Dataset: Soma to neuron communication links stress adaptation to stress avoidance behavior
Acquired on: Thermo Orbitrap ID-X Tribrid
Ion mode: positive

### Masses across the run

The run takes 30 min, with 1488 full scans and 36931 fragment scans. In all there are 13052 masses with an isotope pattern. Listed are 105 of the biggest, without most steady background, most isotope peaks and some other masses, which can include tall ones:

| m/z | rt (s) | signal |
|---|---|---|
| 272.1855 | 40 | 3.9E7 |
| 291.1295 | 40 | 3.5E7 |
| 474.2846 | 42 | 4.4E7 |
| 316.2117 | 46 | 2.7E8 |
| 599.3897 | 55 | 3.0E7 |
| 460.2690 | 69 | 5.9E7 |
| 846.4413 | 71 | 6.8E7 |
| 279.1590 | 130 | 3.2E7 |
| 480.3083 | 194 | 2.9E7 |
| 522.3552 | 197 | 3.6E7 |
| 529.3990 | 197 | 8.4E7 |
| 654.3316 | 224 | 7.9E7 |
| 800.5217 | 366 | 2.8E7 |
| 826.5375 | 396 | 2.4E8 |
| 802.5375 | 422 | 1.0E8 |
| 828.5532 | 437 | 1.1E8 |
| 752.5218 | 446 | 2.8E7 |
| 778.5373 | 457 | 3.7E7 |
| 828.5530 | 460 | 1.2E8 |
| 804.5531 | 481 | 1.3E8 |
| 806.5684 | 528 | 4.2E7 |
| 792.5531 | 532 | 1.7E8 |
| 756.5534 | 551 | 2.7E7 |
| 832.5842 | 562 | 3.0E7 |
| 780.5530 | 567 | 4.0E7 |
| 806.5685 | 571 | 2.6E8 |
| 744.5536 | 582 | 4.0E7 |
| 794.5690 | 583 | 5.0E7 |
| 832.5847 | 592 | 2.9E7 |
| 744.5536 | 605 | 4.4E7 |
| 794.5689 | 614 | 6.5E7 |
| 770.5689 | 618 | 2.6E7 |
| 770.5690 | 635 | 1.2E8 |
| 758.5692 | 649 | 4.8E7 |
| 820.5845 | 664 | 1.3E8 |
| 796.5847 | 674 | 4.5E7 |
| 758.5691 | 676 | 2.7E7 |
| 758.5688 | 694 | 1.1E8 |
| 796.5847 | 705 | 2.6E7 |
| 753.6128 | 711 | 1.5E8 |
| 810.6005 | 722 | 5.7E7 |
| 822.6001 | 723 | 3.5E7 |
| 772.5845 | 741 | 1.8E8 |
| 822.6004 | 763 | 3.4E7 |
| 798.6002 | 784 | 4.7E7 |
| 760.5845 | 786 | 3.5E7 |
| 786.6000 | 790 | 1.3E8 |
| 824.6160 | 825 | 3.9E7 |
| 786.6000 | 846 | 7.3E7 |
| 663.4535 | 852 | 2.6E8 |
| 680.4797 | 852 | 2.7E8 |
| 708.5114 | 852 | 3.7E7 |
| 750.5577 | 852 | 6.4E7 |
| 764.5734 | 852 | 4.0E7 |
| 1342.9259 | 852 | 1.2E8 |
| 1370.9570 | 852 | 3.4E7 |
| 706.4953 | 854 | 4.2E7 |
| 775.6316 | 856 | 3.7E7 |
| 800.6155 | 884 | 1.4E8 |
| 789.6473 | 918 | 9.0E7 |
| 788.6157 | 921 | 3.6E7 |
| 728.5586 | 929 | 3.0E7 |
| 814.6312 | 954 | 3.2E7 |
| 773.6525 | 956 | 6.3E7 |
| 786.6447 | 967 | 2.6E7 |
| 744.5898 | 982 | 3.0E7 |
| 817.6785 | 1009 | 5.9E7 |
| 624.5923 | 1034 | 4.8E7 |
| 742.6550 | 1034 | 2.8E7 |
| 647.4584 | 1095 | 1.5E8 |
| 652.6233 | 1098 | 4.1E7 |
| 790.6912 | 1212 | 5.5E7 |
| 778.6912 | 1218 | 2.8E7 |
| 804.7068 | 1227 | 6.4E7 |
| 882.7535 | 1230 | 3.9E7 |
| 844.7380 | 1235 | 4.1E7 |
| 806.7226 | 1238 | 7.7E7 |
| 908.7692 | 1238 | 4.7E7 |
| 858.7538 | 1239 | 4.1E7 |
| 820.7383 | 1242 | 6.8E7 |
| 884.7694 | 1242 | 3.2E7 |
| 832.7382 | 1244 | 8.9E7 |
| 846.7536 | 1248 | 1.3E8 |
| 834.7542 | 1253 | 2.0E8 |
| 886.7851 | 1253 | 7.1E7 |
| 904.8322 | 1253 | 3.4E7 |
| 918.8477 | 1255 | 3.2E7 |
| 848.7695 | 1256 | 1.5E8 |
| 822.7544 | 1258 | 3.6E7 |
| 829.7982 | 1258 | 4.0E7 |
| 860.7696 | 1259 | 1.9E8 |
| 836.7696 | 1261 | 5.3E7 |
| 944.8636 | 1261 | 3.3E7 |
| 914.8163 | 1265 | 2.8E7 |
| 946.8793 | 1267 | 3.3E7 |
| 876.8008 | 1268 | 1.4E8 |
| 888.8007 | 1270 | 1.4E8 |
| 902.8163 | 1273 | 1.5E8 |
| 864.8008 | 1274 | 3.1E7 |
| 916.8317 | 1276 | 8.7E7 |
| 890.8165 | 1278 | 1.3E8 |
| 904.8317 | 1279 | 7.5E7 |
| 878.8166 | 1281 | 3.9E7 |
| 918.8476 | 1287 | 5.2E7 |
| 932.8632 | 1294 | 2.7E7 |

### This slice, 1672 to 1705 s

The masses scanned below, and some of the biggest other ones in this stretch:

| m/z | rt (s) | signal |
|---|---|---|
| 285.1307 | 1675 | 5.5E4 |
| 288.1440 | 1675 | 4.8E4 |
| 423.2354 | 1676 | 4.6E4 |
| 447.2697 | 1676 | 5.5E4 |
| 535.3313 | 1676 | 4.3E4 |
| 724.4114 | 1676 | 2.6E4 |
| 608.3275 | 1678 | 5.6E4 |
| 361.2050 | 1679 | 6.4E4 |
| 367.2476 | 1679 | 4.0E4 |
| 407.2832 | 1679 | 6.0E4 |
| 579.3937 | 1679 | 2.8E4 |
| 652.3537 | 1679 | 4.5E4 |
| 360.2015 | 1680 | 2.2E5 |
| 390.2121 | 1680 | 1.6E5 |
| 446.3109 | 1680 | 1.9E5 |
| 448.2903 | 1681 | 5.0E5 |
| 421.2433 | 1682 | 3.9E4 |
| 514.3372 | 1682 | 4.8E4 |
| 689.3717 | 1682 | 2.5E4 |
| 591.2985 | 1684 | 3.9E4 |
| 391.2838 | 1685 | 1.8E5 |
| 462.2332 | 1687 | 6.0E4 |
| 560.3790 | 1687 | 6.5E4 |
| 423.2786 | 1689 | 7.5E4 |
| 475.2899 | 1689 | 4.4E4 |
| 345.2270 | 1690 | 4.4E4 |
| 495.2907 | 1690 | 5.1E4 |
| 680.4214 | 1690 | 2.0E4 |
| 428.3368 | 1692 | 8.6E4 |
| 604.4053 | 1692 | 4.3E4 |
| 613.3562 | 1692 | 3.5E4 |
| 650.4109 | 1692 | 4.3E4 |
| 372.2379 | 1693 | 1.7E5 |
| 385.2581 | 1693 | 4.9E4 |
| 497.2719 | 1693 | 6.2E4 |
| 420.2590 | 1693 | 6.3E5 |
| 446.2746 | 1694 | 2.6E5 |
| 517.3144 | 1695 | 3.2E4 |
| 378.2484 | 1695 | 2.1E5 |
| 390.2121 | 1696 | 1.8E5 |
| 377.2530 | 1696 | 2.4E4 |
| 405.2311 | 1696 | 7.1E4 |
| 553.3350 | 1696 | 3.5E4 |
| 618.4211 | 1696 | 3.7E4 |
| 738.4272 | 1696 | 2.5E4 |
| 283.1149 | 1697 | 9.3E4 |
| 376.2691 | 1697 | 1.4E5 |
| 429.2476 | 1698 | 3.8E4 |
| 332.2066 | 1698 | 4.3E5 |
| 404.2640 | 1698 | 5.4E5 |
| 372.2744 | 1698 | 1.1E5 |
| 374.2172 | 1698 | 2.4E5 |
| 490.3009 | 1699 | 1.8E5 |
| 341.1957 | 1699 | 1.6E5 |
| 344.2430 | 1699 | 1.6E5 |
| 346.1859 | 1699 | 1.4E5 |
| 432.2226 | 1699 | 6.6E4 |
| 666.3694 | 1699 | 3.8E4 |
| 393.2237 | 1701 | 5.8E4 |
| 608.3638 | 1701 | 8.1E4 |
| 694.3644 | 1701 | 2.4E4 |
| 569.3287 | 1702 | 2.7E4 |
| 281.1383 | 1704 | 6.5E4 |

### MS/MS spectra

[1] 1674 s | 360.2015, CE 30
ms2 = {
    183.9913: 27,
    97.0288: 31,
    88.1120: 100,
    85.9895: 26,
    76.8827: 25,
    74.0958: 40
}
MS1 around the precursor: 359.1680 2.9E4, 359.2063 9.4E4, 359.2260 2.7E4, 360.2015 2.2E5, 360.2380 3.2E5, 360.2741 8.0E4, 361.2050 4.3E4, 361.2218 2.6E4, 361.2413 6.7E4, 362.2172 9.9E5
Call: Best ion formula, uncertain: C17H30NO7+. A better scan would help confirm this. The spectrum may be mixed.
Peak formulas, by exact mass:
97.0288 C5H5O2+
88.1120 C5H14N+
74.0958 C4H12N+

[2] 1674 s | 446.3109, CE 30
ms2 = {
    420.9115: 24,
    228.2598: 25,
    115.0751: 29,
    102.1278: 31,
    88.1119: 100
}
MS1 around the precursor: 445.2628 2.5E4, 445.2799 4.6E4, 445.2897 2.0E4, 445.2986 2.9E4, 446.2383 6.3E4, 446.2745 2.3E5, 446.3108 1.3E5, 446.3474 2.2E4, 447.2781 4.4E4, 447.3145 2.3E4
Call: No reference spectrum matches. Tentative formulas, best first: C23H44NO7+, score 0.59. Small ions: 115.0751 C6H11O2+, 102.1278 C6H16N+, 88.1119 C5H14N+. The spectrum may be mixed.

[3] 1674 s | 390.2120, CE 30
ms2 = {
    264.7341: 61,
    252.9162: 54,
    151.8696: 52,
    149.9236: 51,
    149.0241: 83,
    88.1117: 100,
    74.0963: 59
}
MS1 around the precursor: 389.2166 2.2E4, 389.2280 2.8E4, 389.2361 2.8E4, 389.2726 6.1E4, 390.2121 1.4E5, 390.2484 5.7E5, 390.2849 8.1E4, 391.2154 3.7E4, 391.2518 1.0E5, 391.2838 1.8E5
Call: Best ion formula, uncertain: C18H32NO8+. A better scan would help confirm this. The spectrum may be mixed.

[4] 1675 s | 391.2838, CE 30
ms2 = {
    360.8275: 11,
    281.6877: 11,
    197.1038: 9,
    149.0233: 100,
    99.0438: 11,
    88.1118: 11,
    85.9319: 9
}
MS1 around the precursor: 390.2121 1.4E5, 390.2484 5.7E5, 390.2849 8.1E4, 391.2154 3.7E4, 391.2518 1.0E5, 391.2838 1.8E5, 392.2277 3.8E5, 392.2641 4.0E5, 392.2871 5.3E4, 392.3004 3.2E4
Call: Best ion formula, uncertain: C24H39O4+.
Peak formulas, by exact mass:
149.0233 C8H5O3+
99.0438 C5H7O2+

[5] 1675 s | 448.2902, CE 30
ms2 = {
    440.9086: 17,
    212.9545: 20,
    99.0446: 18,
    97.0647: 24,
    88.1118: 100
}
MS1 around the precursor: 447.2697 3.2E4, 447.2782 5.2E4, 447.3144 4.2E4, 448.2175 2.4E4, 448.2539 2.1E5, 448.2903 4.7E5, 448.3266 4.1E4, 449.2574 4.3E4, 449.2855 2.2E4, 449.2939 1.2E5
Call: Composition C22H42NO8+; not identified further. A better scan would help confirm this.
Peak formulas, by exact mass:
99.0446 C5H7O2+
97.0647 C6H9O+

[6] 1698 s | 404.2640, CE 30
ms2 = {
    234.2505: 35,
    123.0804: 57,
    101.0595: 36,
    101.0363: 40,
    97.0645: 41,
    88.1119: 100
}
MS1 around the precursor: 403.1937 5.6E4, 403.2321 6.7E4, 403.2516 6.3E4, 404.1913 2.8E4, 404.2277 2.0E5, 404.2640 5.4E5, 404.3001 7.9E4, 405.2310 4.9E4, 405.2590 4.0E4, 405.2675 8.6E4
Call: Best ion formula, uncertain: C20H38NO7+. A better scan would help confirm this.
Peak formulas, by exact mass:
123.0804 C8H11O+
101.0595 C5H9O2+
97.0645 C6H9O+
88.1119 C5H14N+

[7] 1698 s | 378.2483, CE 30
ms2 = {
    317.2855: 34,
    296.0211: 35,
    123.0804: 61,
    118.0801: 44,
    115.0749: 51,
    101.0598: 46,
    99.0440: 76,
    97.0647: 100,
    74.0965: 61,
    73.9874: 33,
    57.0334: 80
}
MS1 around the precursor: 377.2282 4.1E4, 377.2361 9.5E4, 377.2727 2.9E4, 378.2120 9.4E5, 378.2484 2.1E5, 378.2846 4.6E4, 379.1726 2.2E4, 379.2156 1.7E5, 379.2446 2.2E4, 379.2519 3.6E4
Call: Best ion formula, uncertain: C18H36NO7+. The spectrum may be mixed.
Peak formulas, by exact mass:
123.0804 C8H11O+
115.0749 C6H11O2+
101.0598 C5H9O2+
99.0440 C5H7O2+
97.0647 C6H9O+
57.0334 C3H5O+

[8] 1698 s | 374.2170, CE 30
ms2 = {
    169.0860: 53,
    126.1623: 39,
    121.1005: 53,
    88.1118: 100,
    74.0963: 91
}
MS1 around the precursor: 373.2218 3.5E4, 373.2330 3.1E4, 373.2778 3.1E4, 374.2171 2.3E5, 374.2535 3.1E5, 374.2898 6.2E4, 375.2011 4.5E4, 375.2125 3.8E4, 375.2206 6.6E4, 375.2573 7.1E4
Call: Best ion formula, uncertain: C18H32NO7+. A better scan would help confirm this. The spectrum may be mixed.
Peak formulas, by exact mass:
169.0860 C9H13O3+
121.1005 C9H13+
88.1118 C5H14N+
74.0963 C4H12N+

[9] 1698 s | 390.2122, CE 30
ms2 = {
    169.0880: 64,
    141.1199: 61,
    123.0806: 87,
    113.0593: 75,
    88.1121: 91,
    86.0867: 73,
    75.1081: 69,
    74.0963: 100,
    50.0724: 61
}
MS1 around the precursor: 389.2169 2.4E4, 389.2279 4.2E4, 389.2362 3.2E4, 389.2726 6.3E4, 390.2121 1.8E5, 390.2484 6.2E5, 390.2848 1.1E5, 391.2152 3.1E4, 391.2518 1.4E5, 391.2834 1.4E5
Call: Best ion formula, uncertain: C18H32NO8+. A better scan would help confirm this. The spectrum may be mixed.
Peak formulas, by exact mass:
169.0880 C12H11N+•
123.0806 C8H11O+
113.0593 C6H9O2+

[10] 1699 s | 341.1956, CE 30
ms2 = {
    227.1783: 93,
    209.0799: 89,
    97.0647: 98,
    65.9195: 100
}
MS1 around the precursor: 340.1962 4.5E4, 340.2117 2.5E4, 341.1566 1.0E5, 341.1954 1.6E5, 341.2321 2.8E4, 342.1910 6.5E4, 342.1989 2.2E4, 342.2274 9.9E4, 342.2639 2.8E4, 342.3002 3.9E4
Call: Best ion formula, uncertain: C18H29O6+. A better scan would help confirm this. The spectrum may be mixed.
Peak formulas, by exact mass:
227.1783 C17H23+
209.0799 C11H13O4+
97.0647 C6H9O+

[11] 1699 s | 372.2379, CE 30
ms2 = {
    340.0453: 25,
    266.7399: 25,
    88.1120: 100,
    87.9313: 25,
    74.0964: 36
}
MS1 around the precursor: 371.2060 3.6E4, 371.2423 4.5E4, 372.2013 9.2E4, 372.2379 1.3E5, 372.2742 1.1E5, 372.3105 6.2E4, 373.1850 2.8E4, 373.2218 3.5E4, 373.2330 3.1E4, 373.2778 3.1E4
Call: Best ion formula, uncertain: C19H34NO6+. A better scan would help confirm this. The spectrum may be mixed.
Peak formulas, by exact mass:
88.1120 C5H14N+
74.0964 C4H12N+

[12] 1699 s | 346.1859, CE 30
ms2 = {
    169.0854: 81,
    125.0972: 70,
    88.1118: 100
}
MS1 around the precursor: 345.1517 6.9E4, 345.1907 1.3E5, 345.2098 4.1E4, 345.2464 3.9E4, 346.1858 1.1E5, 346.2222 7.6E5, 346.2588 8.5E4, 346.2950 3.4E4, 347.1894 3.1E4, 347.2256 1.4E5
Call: Best ion formula, uncertain: C16H28NO7+. The spectrum may be mixed.
Peak formulas, by exact mass:
169.0854 C9H13O3+
88.1118 C5H14N+

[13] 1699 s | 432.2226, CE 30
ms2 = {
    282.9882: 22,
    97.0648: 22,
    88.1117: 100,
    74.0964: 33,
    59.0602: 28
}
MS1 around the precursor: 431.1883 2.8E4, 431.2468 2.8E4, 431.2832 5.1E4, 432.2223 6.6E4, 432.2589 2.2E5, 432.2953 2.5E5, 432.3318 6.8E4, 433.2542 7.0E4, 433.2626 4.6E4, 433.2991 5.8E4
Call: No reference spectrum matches. No formula scored well. Small ions: 97.0648 C6H9O+, 88.1117 C5H14N+, 74.0964 C4H12N+, 59.0602 C2H7N2+. The spectrum may be mixed.

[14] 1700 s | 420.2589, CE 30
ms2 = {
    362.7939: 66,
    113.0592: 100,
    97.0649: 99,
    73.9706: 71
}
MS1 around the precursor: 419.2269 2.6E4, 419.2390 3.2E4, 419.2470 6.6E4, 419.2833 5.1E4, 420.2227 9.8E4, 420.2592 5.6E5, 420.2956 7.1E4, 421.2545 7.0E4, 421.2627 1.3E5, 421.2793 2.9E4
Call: Ion C20H38NO8+, likely [M+NH4]+ of C20H34O8; structure open. A better scan would help confirm this.
Peak formulas, by exact mass:
113.0592 C6H9O2+
97.0649 C6H9O+

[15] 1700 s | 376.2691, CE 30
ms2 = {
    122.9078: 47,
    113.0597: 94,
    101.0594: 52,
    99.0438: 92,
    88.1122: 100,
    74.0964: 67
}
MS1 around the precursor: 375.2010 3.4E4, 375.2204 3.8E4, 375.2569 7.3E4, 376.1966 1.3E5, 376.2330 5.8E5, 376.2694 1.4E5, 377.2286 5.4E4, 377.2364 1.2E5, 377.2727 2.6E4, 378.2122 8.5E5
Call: Best ion formula, uncertain: C19H38NO6+. A better scan would help confirm this. The spectrum may be mixed.
Peak formulas, by exact mass:
113.0597 C6H9O2+
101.0594 C5H9O2+
99.0438 C5H7O2+
88.1122 C5H14N+
74.0964 C4H12N+

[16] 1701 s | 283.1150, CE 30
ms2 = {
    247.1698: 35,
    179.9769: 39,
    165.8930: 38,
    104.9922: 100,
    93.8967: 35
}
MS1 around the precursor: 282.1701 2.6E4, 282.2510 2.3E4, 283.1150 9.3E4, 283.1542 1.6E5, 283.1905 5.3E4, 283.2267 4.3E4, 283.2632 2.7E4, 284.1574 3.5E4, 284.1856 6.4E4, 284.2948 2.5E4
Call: Best ion formula, uncertain: C12H20NaO6+. This ion alone may not settle the call. Much of the strong signal is not assigned to this ion. The spectrum may be mixed.

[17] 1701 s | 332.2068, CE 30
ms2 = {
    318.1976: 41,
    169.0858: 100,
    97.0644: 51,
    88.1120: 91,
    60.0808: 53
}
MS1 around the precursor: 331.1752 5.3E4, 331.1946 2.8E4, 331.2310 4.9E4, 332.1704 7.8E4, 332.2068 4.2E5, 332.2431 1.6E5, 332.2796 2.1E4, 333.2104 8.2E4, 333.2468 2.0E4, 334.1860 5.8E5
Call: Composition C16H30NO6+; not identified further. A better scan would help confirm this.
Peak formulas, by exact mass:
169.0858 C9H13O3+
97.0644 C6H9O+
88.1120 C5H14N+
60.0808 C3H10N+

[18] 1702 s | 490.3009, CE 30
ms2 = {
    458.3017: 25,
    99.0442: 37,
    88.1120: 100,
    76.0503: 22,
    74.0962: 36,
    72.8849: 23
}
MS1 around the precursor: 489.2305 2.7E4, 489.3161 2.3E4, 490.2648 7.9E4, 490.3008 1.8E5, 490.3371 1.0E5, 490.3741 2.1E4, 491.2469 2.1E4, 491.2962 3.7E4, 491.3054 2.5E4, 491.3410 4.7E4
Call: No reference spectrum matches. No formula scored well. Small ions: 99.0442 C5H7O2+, 88.1120 C5H14N+, 74.0962 C4H12N+. The spectrum may be mixed.

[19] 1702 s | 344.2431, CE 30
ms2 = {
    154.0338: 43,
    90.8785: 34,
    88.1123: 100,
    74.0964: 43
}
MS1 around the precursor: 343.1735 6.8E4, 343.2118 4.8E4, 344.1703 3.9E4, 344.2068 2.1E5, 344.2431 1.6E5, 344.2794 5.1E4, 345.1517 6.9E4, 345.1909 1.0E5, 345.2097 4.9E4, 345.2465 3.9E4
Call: Best ion formula, uncertain: C18H34NO5+. The spectrum may be mixed.
Peak formulas, by exact mass:
88.1123 C5H14N+
74.0964 C4H12N+

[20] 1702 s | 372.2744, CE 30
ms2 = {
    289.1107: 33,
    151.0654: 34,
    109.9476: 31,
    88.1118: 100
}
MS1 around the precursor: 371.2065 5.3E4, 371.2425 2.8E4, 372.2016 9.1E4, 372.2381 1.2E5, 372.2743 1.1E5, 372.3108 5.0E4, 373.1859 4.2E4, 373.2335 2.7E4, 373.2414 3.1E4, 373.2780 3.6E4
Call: Composition C20H38NO5+; not identified further. A better scan would help confirm this. The spectrum may be mixed.
Peak formulas, by exact mass:
88.1118 C5H14N+

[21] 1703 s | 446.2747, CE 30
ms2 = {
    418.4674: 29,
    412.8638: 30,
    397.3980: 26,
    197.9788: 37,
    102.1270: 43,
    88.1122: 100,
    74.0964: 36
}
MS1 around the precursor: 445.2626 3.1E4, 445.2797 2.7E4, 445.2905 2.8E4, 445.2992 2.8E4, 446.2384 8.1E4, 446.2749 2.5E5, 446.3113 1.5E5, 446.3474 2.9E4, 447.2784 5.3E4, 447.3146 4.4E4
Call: Best ion formula, uncertain: C22H40NO8+. A better scan would help confirm this. The spectrum may be mixed.
Peak formulas, by exact mass:
102.1270 C6H16N+
88.1122 C5H14N+
74.0964 C4H12N+

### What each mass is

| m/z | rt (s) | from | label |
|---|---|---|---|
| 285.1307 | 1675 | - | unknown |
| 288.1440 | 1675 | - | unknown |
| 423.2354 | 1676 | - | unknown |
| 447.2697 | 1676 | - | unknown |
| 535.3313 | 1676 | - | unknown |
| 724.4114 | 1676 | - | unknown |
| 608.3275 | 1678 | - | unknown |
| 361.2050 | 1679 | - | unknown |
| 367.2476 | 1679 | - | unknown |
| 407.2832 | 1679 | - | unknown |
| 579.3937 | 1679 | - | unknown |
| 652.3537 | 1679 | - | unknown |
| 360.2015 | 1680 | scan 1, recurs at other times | tentatively C17H30NO7+ (the spectrum may be mixed) (perhaps background, or a peak's tail) |
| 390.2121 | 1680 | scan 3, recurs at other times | tentatively C18H32NO8+ (the spectrum may be mixed) (perhaps background, or a peak's tail) |
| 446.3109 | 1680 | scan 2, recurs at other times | unknown (perhaps background, or a peak's tail) |
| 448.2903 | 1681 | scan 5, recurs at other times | probably C22H42NO8+ (perhaps background, or a peak's tail) |
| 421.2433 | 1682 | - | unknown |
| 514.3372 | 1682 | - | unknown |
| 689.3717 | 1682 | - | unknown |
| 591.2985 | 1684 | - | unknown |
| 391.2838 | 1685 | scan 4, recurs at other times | tentatively C24H39O4+ (perhaps background, or a peak's tail) |
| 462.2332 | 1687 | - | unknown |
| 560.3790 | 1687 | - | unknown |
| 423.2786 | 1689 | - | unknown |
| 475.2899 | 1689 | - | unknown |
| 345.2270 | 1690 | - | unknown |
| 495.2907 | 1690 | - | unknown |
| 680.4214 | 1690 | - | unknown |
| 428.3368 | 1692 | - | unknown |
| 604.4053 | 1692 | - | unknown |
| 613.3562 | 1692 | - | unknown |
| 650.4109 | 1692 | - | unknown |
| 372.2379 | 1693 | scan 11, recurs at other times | tentatively C19H34NO6+ (the spectrum may be mixed) (perhaps background, or a peak's tail) |
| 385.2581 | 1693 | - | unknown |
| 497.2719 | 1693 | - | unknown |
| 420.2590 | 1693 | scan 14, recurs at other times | probably C20H34O8 [M+NH4]+ (perhaps background, or a peak's tail) |
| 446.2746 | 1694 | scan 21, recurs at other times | tentatively C22H40NO8+ (the spectrum may be mixed) (perhaps background, or a peak's tail) |
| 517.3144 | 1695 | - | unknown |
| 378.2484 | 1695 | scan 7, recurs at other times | tentatively C18H36NO7+ (the spectrum may be mixed) (perhaps background, or a peak's tail) |
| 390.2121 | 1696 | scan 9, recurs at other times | tentatively C18H32NO8+ (the spectrum may be mixed) (perhaps background, or a peak's tail) |
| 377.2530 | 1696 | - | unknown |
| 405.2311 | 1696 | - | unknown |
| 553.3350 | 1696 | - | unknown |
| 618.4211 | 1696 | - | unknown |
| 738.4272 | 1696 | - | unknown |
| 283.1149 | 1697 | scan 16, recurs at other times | tentatively C12H20NaO6+ (the spectrum may be mixed) (perhaps background, or a peak's tail) |
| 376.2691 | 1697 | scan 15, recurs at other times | tentatively C19H38NO6+ (the spectrum may be mixed) (perhaps background, or a peak's tail) |
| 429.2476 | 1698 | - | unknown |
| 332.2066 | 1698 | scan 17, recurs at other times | probably C16H30NO6+ (perhaps background, or a peak's tail) |
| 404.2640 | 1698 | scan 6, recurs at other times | tentatively C20H38NO7+ (perhaps background, or a peak's tail) |
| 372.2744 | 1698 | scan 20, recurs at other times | probably C20H38NO5+ (the spectrum may be mixed) (perhaps background, or a peak's tail) |
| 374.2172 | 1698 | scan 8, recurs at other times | tentatively C18H32NO7+ (the spectrum may be mixed) (perhaps background, or a peak's tail) |
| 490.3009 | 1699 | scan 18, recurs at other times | unknown (perhaps background, or a peak's tail) |
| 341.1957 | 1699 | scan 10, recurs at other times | tentatively C18H29O6+ (the spectrum may be mixed) (perhaps background, or a peak's tail) |
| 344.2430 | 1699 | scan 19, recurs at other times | tentatively C18H34NO5+ (the spectrum may be mixed) (perhaps background, or a peak's tail) |
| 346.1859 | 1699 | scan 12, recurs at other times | tentatively C16H28NO7+ (the spectrum may be mixed) (perhaps background, or a peak's tail) |
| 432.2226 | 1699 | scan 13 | unknown |
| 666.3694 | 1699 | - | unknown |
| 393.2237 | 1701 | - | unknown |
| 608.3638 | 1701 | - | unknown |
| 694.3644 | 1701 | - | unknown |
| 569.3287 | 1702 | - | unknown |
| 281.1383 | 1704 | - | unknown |